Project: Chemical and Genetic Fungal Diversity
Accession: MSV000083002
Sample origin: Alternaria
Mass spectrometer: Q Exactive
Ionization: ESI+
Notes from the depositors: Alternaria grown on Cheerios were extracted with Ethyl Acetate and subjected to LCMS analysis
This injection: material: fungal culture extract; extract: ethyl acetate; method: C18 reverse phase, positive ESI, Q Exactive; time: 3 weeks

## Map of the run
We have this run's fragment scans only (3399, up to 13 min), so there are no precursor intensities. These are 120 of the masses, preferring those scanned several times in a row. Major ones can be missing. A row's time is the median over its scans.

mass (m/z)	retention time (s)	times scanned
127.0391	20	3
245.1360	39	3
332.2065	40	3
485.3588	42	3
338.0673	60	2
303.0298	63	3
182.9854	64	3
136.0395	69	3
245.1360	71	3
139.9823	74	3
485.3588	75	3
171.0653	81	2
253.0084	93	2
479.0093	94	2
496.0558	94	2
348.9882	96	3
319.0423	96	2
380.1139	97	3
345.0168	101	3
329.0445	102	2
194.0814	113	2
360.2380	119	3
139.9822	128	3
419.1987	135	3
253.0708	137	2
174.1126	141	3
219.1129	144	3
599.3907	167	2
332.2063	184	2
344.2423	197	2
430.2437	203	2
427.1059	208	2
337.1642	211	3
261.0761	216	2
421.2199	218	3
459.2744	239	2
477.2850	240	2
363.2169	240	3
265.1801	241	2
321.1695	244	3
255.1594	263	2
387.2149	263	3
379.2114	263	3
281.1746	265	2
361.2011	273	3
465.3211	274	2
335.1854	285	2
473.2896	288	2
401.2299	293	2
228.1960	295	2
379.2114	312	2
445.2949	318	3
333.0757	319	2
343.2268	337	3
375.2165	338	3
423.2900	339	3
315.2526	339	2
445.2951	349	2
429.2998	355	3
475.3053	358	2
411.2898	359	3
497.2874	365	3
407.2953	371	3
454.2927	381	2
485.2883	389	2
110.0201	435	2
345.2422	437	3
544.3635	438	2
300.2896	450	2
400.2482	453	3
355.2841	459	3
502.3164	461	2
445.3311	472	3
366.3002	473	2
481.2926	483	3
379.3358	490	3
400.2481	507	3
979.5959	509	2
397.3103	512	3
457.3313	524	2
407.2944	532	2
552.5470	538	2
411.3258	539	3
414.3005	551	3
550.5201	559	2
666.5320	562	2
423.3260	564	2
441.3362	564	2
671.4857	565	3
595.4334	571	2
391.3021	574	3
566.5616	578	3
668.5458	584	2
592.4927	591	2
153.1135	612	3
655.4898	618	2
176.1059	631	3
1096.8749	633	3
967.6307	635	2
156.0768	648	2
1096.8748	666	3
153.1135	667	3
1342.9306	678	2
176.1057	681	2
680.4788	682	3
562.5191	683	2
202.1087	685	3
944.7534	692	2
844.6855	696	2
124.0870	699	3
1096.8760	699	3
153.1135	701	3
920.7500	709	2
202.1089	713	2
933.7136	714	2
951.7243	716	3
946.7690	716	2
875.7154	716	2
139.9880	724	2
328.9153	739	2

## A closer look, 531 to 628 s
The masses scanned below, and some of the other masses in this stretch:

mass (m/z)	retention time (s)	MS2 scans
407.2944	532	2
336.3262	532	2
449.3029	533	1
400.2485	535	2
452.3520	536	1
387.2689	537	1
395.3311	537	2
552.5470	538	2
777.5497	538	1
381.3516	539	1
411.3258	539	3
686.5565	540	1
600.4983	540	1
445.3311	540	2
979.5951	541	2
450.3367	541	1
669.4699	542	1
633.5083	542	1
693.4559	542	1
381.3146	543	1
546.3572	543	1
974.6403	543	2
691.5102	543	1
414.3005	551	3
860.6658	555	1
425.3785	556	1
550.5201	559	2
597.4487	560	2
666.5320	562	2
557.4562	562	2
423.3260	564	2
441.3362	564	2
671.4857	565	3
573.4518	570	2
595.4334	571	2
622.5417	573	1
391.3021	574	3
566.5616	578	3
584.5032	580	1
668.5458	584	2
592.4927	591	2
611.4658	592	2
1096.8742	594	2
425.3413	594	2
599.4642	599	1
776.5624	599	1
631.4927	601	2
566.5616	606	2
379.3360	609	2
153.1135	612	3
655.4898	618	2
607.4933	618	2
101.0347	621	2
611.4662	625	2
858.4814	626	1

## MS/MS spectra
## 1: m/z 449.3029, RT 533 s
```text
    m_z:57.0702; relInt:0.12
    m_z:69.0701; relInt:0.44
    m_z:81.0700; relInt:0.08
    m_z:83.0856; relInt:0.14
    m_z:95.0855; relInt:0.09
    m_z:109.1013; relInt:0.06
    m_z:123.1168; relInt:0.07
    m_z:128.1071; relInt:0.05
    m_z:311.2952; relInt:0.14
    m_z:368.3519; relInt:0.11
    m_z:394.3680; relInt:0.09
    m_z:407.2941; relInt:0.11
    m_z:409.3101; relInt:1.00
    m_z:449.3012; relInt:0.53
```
The ion is C28H42NaO3+. This ion alone may not settle the call.
Peaks: m/z 57.0702 C4H9+; m/z 69.0701 C5H9+; m/z 81.0700 C6H9+; m/z 83.0856 C6H11+; m/z 95.0855 C7H11+; m/z 109.1013 C8H13+; m/z 123.1168 C9H15+; m/z 311.2952 C20H39O2+; m/z 407.2941 C28H39O2+; m/z 409.3101 C28H41O2+ loss of HNaO; m/z 449.3012 precursor

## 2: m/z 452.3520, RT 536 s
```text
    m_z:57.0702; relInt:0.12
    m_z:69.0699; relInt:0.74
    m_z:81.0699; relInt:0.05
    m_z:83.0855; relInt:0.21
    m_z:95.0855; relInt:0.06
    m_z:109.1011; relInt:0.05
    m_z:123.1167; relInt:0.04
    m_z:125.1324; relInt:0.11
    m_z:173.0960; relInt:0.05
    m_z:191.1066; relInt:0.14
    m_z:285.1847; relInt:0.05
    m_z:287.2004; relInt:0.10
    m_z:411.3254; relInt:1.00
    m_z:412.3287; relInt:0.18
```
Tentative composition C30H46NO2+. This ion alone may not settle the call.
Peaks: m/z 57.0702 C4H9+; m/z 69.0699 C5H9+; m/z 81.0699 C6H9+; m/z 83.0855 C6H11+; m/z 95.0855 C7H11+; m/z 109.1011 C8H13+; m/z 123.1167 C9H15+; m/z 125.1324 C9H17+; m/z 173.0960 C12H13O+; m/z 191.1066 C12H15O2+; m/z 285.1847 C19H25O2+; m/z 287.2004 C19H27O2+; m/z 411.3254 C28H43O2+ loss of C2H3N

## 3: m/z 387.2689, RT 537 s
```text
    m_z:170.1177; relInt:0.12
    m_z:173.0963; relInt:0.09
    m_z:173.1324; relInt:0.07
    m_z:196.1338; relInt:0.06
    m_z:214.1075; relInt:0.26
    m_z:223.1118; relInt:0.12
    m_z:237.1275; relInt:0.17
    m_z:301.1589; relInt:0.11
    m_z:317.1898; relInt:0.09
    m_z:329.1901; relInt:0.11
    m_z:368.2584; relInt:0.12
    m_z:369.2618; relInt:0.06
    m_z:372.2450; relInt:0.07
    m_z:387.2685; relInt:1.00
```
By mass alone: 173.1324 C13H17+, 170.1177 C9H16NO2+.

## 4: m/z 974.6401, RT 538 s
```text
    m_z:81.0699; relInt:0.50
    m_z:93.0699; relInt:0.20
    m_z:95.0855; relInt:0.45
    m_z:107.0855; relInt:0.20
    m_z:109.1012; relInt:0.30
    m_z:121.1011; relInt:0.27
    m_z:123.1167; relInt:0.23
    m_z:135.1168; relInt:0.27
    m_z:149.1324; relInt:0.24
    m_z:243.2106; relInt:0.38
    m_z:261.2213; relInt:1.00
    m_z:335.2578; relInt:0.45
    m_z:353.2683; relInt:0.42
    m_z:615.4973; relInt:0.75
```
By mass alone: 149.1324 C11H17+, 135.1168 C10H15+, 123.1167 C9H15+, 109.1012 C8H13+, 107.0855 C8H11+, 95.0855 C7H11+, 93.0699 C7H9+, 81.0699 C6H9+.

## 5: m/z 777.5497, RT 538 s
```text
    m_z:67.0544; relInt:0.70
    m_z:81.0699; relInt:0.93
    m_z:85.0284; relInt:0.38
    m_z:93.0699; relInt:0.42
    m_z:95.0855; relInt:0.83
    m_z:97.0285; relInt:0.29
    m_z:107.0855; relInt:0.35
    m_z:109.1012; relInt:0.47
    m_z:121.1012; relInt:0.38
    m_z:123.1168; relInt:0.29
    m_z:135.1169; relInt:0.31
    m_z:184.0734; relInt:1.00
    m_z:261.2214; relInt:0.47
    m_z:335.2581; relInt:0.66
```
By mass alone: 135.1169 C10H15+, 123.1168 C9H15+, 109.1012 C8H13+, 107.0855 C8H11+, 97.0285 C5H5O2+, 95.0855 C7H11+, 93.0699 C7H9+, 85.0284 C4H5O2+, 81.0699 C6H9+, 67.0544 C5H7+.

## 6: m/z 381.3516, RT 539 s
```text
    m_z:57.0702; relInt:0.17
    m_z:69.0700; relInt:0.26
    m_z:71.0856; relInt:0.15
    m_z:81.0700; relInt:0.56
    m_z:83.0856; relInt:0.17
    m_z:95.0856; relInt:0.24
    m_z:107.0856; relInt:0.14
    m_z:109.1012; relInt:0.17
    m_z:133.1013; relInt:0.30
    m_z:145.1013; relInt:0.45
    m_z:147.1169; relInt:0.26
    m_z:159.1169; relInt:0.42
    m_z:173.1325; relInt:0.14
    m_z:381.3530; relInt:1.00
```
Ion C28H45+, likely [M+H-2H2O]+ of C28H48O2; structure open.
Peaks: m/z 57.0702 C4H9+; m/z 69.0700 C5H9+; m/z 71.0856 C5H11+; m/z 81.0700 C6H9+; m/z 83.0856 C6H11+; m/z 95.0856 C7H11+; m/z 107.0856 C8H11+; m/z 109.1012 C8H13+; m/z 133.1013 C10H13+; m/z 145.1013 C11H13+; m/z 147.1169 C11H15+; m/z 159.1169 C12H15+; m/z 173.1325 C13H17+; m/z 381.3530 precursor

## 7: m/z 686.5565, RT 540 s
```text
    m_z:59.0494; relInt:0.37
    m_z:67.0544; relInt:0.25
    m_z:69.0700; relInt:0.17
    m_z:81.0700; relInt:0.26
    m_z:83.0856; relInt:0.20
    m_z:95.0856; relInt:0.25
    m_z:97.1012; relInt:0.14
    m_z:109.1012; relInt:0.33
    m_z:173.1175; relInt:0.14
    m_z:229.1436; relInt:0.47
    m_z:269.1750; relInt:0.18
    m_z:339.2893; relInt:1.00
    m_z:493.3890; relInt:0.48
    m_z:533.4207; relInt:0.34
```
Tentative composition C39H76NO8+.
Peaks: m/z 59.0494 C3H7O+; m/z 67.0544 C5H7+; m/z 69.0700 C5H9+; m/z 81.0700 C6H9+; m/z 83.0856 C6H11+; m/z 95.0856 C7H11+; m/z 97.1012 C7H13+; m/z 109.1012 C8H13+; m/z 173.1175 C9H17O3+; m/z 229.1436 C12H21O4+; m/z 269.1750 C15H25O4+; m/z 339.2893 C21H39O3+

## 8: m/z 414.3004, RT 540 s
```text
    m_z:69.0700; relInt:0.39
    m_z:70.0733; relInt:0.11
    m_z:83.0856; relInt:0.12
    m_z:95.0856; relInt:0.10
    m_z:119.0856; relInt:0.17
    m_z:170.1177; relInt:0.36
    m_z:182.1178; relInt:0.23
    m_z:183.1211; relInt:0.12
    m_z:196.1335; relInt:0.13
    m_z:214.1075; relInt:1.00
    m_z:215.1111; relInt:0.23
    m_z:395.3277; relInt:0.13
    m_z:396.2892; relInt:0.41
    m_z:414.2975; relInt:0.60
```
Neutral losses: H2O to 396.2892. By mass alone: 170.1177 C9H16NO2+, 119.0856 C9H11+, 95.0856 C7H11+, 83.0856 C6H11+, 69.0700 C5H9+.

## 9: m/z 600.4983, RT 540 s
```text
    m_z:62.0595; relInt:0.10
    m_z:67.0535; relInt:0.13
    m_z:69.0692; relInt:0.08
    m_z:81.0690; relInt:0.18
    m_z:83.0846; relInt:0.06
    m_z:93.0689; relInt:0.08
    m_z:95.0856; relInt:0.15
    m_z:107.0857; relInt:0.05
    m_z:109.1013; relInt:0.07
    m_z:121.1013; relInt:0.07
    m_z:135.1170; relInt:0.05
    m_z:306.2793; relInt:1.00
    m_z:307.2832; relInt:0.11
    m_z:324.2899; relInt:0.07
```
The ion is C38H66NO4+. A better scan would help confirm this.
Peaks: m/z 62.0595 C2H8NO+; m/z 67.0535 C5H7+; m/z 69.0692 C5H9+; m/z 81.0690 C6H9+; m/z 83.0846 C6H11+; m/z 95.0856 C7H11+; m/z 107.0857 C8H11+; m/z 109.1013 C8H13+; m/z 135.1170 C10H15+; m/z 306.2793 C20H36NO+; m/z 324.2899 C20H38NO2+

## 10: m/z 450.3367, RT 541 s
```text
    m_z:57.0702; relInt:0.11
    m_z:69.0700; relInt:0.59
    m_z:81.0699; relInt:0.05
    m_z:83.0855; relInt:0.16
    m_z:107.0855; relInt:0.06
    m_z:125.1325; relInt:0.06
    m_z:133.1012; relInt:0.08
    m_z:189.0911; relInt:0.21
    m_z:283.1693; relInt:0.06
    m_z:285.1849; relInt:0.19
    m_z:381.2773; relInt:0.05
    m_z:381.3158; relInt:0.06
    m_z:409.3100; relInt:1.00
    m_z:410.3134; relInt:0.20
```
Tentative composition C30H44NO2+. This ion alone may not settle the call.
Peaks: m/z 57.0702 C4H9+; m/z 69.0700 C5H9+; m/z 81.0699 C6H9+; m/z 83.0855 C6H11+; m/z 107.0855 C8H11+; m/z 125.1325 C9H17+; m/z 133.1012 C10H13+; m/z 189.0911 C12H13O2+; m/z 283.1693 C19H23O2+; m/z 285.1849 C19H25O2+; m/z 381.3158 C27H41O+ loss of C3H3NO; m/z 409.3100 C28H41O2+ loss of C2H3N

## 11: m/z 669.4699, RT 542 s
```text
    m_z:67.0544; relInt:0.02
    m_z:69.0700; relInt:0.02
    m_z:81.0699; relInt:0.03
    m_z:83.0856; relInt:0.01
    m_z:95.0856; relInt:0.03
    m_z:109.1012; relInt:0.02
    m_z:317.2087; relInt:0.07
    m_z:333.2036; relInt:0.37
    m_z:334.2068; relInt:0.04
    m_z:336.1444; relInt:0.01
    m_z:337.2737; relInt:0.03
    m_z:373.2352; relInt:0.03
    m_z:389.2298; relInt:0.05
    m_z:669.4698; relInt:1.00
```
Tentative composition C39H66NaO7+.
Peaks: m/z 67.0544 C5H7+; m/z 69.0700 C5H9+; m/z 81.0699 C6H9+; m/z 95.0856 C7H11+; m/z 109.1012 C8H13+; m/z 317.2087 C18H30NaO3+; m/z 333.2036 C18H30NaO4+; m/z 337.2737 C21H37O3+; m/z 373.2352 C21H34NaO4+; m/z 389.2298 C21H34NaO5+; m/z 669.4698 precursor

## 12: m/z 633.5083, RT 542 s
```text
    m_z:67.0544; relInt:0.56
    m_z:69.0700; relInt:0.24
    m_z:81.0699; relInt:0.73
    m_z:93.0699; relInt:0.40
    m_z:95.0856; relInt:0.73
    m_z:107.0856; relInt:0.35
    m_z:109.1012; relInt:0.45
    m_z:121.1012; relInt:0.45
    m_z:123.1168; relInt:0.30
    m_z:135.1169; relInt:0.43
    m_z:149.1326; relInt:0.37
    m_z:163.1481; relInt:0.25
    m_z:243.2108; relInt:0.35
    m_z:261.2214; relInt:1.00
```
Tentative composition C39H69O6+.
Peaks: m/z 67.0544 C5H7+; m/z 69.0700 C5H9+; m/z 81.0699 C6H9+; m/z 93.0699 C7H9+; m/z 95.0856 C7H11+; m/z 107.0856 C8H11+; m/z 109.1012 C8H13+; m/z 123.1168 C9H15+; m/z 135.1169 C10H15+; m/z 149.1326 C11H17+; m/z 163.1481 C12H19+; m/z 243.2108 C18H27+; m/z 261.2214 C18H29O+

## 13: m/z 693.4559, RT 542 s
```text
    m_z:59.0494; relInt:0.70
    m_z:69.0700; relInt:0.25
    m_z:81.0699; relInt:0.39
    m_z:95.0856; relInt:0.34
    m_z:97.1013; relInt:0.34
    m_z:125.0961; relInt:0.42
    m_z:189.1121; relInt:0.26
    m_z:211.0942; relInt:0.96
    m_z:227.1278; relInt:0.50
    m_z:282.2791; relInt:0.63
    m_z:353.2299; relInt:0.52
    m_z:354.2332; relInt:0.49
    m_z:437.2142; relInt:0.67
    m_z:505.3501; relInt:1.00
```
Tentative composition C37H66NaO10+.
Peaks: m/z 59.0494 C3H7O+; m/z 69.0700 C5H9+; m/z 81.0699 C6H9+; m/z 95.0856 C7H11+; m/z 97.1013 C7H13+; m/z 125.0961 C8H13O+; m/z 189.1121 C9H17O4+; m/z 211.0942 C9H16NaO4+; m/z 227.1278 C12H19O4+; m/z 353.2299 C18H34NaO5+; m/z 437.2142 C21H34NaO8+; m/z 505.3501 C28H50NaO6+

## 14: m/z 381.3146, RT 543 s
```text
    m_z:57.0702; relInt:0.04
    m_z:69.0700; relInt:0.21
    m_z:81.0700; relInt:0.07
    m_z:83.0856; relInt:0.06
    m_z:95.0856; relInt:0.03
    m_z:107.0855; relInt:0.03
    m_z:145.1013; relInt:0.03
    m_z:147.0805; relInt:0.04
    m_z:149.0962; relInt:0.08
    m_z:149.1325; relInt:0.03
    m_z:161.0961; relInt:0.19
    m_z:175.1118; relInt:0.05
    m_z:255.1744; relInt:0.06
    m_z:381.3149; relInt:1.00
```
Tentative composition C27H41O+.
Peaks: m/z 57.0702 C4H9+; m/z 69.0700 C5H9+; m/z 81.0700 C6H9+; m/z 83.0856 C6H11+; m/z 95.0856 C7H11+; m/z 107.0855 C8H11+; m/z 145.1013 C11H13+; m/z 147.0805 C10H11O+; m/z 149.0962 C10H13O+; m/z 149.1325 C11H17+; m/z 161.0961 C11H13O+; m/z 175.1118 C12H15O+; m/z 255.1744 C18H23O+; m/z 381.3149 precursor

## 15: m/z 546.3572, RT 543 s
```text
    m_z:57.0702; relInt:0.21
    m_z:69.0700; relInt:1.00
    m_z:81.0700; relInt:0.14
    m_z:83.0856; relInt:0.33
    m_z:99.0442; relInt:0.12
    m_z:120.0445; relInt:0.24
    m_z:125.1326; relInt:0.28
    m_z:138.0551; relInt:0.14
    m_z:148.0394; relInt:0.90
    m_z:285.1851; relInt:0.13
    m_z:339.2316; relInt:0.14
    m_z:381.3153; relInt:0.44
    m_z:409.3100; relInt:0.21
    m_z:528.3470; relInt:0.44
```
Neutral losses: H2O to 528.3470. Ranked ion formulas (unconfirmed): C35H48NO4+ 0.88. Under C35H48NO4+: peaks explained: 528.3470 C35H46NO3+, 409.3100 C28H41O2+, 381.3153 C27H41O+, 339.2316 C23H31O2+, 285.1851 C19H25O2+, 148.0394 C8H6NO2+, 138.0551 C7H8NO2+, 125.1326 C9H17+, 120.0445 C7H6NO+, 99.0442 C5H7O2+, 83.0856 C6H11+, 81.0700 C6H9+, 69.0700 C5H9+, 57.0702 C4H9+.

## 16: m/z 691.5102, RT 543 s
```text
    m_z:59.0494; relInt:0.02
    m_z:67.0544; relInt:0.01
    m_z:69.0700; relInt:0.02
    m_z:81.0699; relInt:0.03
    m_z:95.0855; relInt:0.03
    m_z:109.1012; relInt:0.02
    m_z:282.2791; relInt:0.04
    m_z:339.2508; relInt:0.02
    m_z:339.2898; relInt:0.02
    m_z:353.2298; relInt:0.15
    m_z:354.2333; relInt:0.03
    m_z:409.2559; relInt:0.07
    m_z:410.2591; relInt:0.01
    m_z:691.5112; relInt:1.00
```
By mass alone: 109.1012 C8H13+, 95.0855 C7H11+, 81.0699 C6H9+, 69.0700 C5H9+, 67.0544 C5H7+, 59.0494 C3H7O+.

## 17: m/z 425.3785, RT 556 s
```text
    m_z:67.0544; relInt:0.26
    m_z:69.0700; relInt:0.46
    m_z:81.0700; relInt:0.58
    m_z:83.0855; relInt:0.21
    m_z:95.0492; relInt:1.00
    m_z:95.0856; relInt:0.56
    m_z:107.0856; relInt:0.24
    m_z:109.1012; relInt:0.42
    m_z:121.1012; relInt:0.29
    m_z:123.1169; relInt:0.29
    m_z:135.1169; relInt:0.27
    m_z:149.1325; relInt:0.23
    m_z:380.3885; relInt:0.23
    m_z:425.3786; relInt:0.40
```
The ion is C30H49O+.
Peaks: m/z 67.0544 C5H7+; m/z 69.0700 C5H9+; m/z 81.0700 C6H9+; m/z 83.0855 C6H11+; m/z 95.0492 C6H7O+; m/z 95.0856 C7H11+; m/z 107.0856 C8H11+; m/z 109.1012 C8H13+; m/z 123.1169 C9H15+; m/z 135.1169 C10H15+; m/z 149.1325 C11H17+; m/z 425.3786 precursor

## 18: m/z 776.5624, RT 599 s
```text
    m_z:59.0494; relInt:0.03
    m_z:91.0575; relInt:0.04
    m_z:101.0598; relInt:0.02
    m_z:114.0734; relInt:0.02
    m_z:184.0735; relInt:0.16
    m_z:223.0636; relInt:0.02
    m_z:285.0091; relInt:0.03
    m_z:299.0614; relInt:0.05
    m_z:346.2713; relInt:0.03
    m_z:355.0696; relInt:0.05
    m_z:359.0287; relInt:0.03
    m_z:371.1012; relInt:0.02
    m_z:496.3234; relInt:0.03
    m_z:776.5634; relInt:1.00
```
Precursor ion composition C45H79NO7P+; no structure assigned.
Peaks: m/z 59.0494 C3H7O+; m/z 101.0598 C5H9O2+; m/z 184.0735 C5H15NO4P+; m/z 223.0636 C14H9NO2+•; m/z 776.5634 precursor

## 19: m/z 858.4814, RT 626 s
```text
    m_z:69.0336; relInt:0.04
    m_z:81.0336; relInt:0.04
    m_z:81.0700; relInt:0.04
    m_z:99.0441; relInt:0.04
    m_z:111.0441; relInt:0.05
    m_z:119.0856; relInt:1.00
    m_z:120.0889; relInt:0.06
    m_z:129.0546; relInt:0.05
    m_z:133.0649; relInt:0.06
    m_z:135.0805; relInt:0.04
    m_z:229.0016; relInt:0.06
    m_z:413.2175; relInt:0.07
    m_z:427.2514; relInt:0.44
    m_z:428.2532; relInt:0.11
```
By mass alone: 129.0546 C6H9O3+, 119.0856 C9H11+, 111.0441 C6H7O2+.

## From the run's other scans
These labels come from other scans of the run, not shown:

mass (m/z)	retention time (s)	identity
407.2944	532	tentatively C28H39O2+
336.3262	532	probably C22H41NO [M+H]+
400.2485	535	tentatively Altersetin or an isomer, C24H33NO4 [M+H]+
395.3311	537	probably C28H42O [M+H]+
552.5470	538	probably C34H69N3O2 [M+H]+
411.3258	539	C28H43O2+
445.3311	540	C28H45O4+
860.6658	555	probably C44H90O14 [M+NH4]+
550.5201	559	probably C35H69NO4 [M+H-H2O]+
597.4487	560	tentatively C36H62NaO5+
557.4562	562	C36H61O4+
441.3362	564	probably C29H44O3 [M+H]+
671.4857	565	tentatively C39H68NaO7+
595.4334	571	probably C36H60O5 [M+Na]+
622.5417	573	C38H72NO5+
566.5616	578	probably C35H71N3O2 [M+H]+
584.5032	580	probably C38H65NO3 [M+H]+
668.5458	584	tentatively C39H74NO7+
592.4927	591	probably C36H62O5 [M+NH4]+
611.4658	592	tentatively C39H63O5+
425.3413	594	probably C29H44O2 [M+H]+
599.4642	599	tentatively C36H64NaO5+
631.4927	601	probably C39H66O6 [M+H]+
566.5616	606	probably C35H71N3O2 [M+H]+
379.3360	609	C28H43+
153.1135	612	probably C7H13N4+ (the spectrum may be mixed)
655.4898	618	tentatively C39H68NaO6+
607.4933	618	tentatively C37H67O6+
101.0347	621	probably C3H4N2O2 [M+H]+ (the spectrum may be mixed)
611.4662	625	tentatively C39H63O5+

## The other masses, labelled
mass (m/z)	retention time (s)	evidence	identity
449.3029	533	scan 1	probably C28H42NaO3+
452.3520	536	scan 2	tentatively C30H46NO2+
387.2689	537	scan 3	unlabelled
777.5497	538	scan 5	unlabelled
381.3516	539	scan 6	probably C28H48O2 [M+H-2H2O]+
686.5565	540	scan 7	tentatively C39H76NO8+
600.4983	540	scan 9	probably C38H66NO4+
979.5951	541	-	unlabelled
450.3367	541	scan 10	tentatively C30H44NO2+
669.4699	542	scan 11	tentatively C39H66NaO7+
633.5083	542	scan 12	tentatively C39H69O6+
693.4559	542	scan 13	tentatively C37H66NaO10+
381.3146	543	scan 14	tentatively C27H41O+
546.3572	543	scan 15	unlabelled
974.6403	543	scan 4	unlabelled
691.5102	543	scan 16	unlabelled
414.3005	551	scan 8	unlabelled
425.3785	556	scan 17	C30H49O+
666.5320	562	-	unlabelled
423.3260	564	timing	probably [M+H-H2O]+ of the molecule that gives 441.3362 (C29H44O3)
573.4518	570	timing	probably [M+H]+ of the molecule that gives 595.4334 (C36H60O5)
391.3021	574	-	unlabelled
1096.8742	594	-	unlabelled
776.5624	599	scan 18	C45H79NO7P+
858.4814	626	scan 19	unlabelled

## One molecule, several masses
- At 564 s, 2 masses probably come from one molecule, C29H44O3: 441.3362 [M+H]+ and 423.3260 [M+H-H2O]+.
- At 571 s, 2 masses probably come from one molecule, C36H60O5: 595.4334 [M+Na]+ and 573.4518 [M+H]+.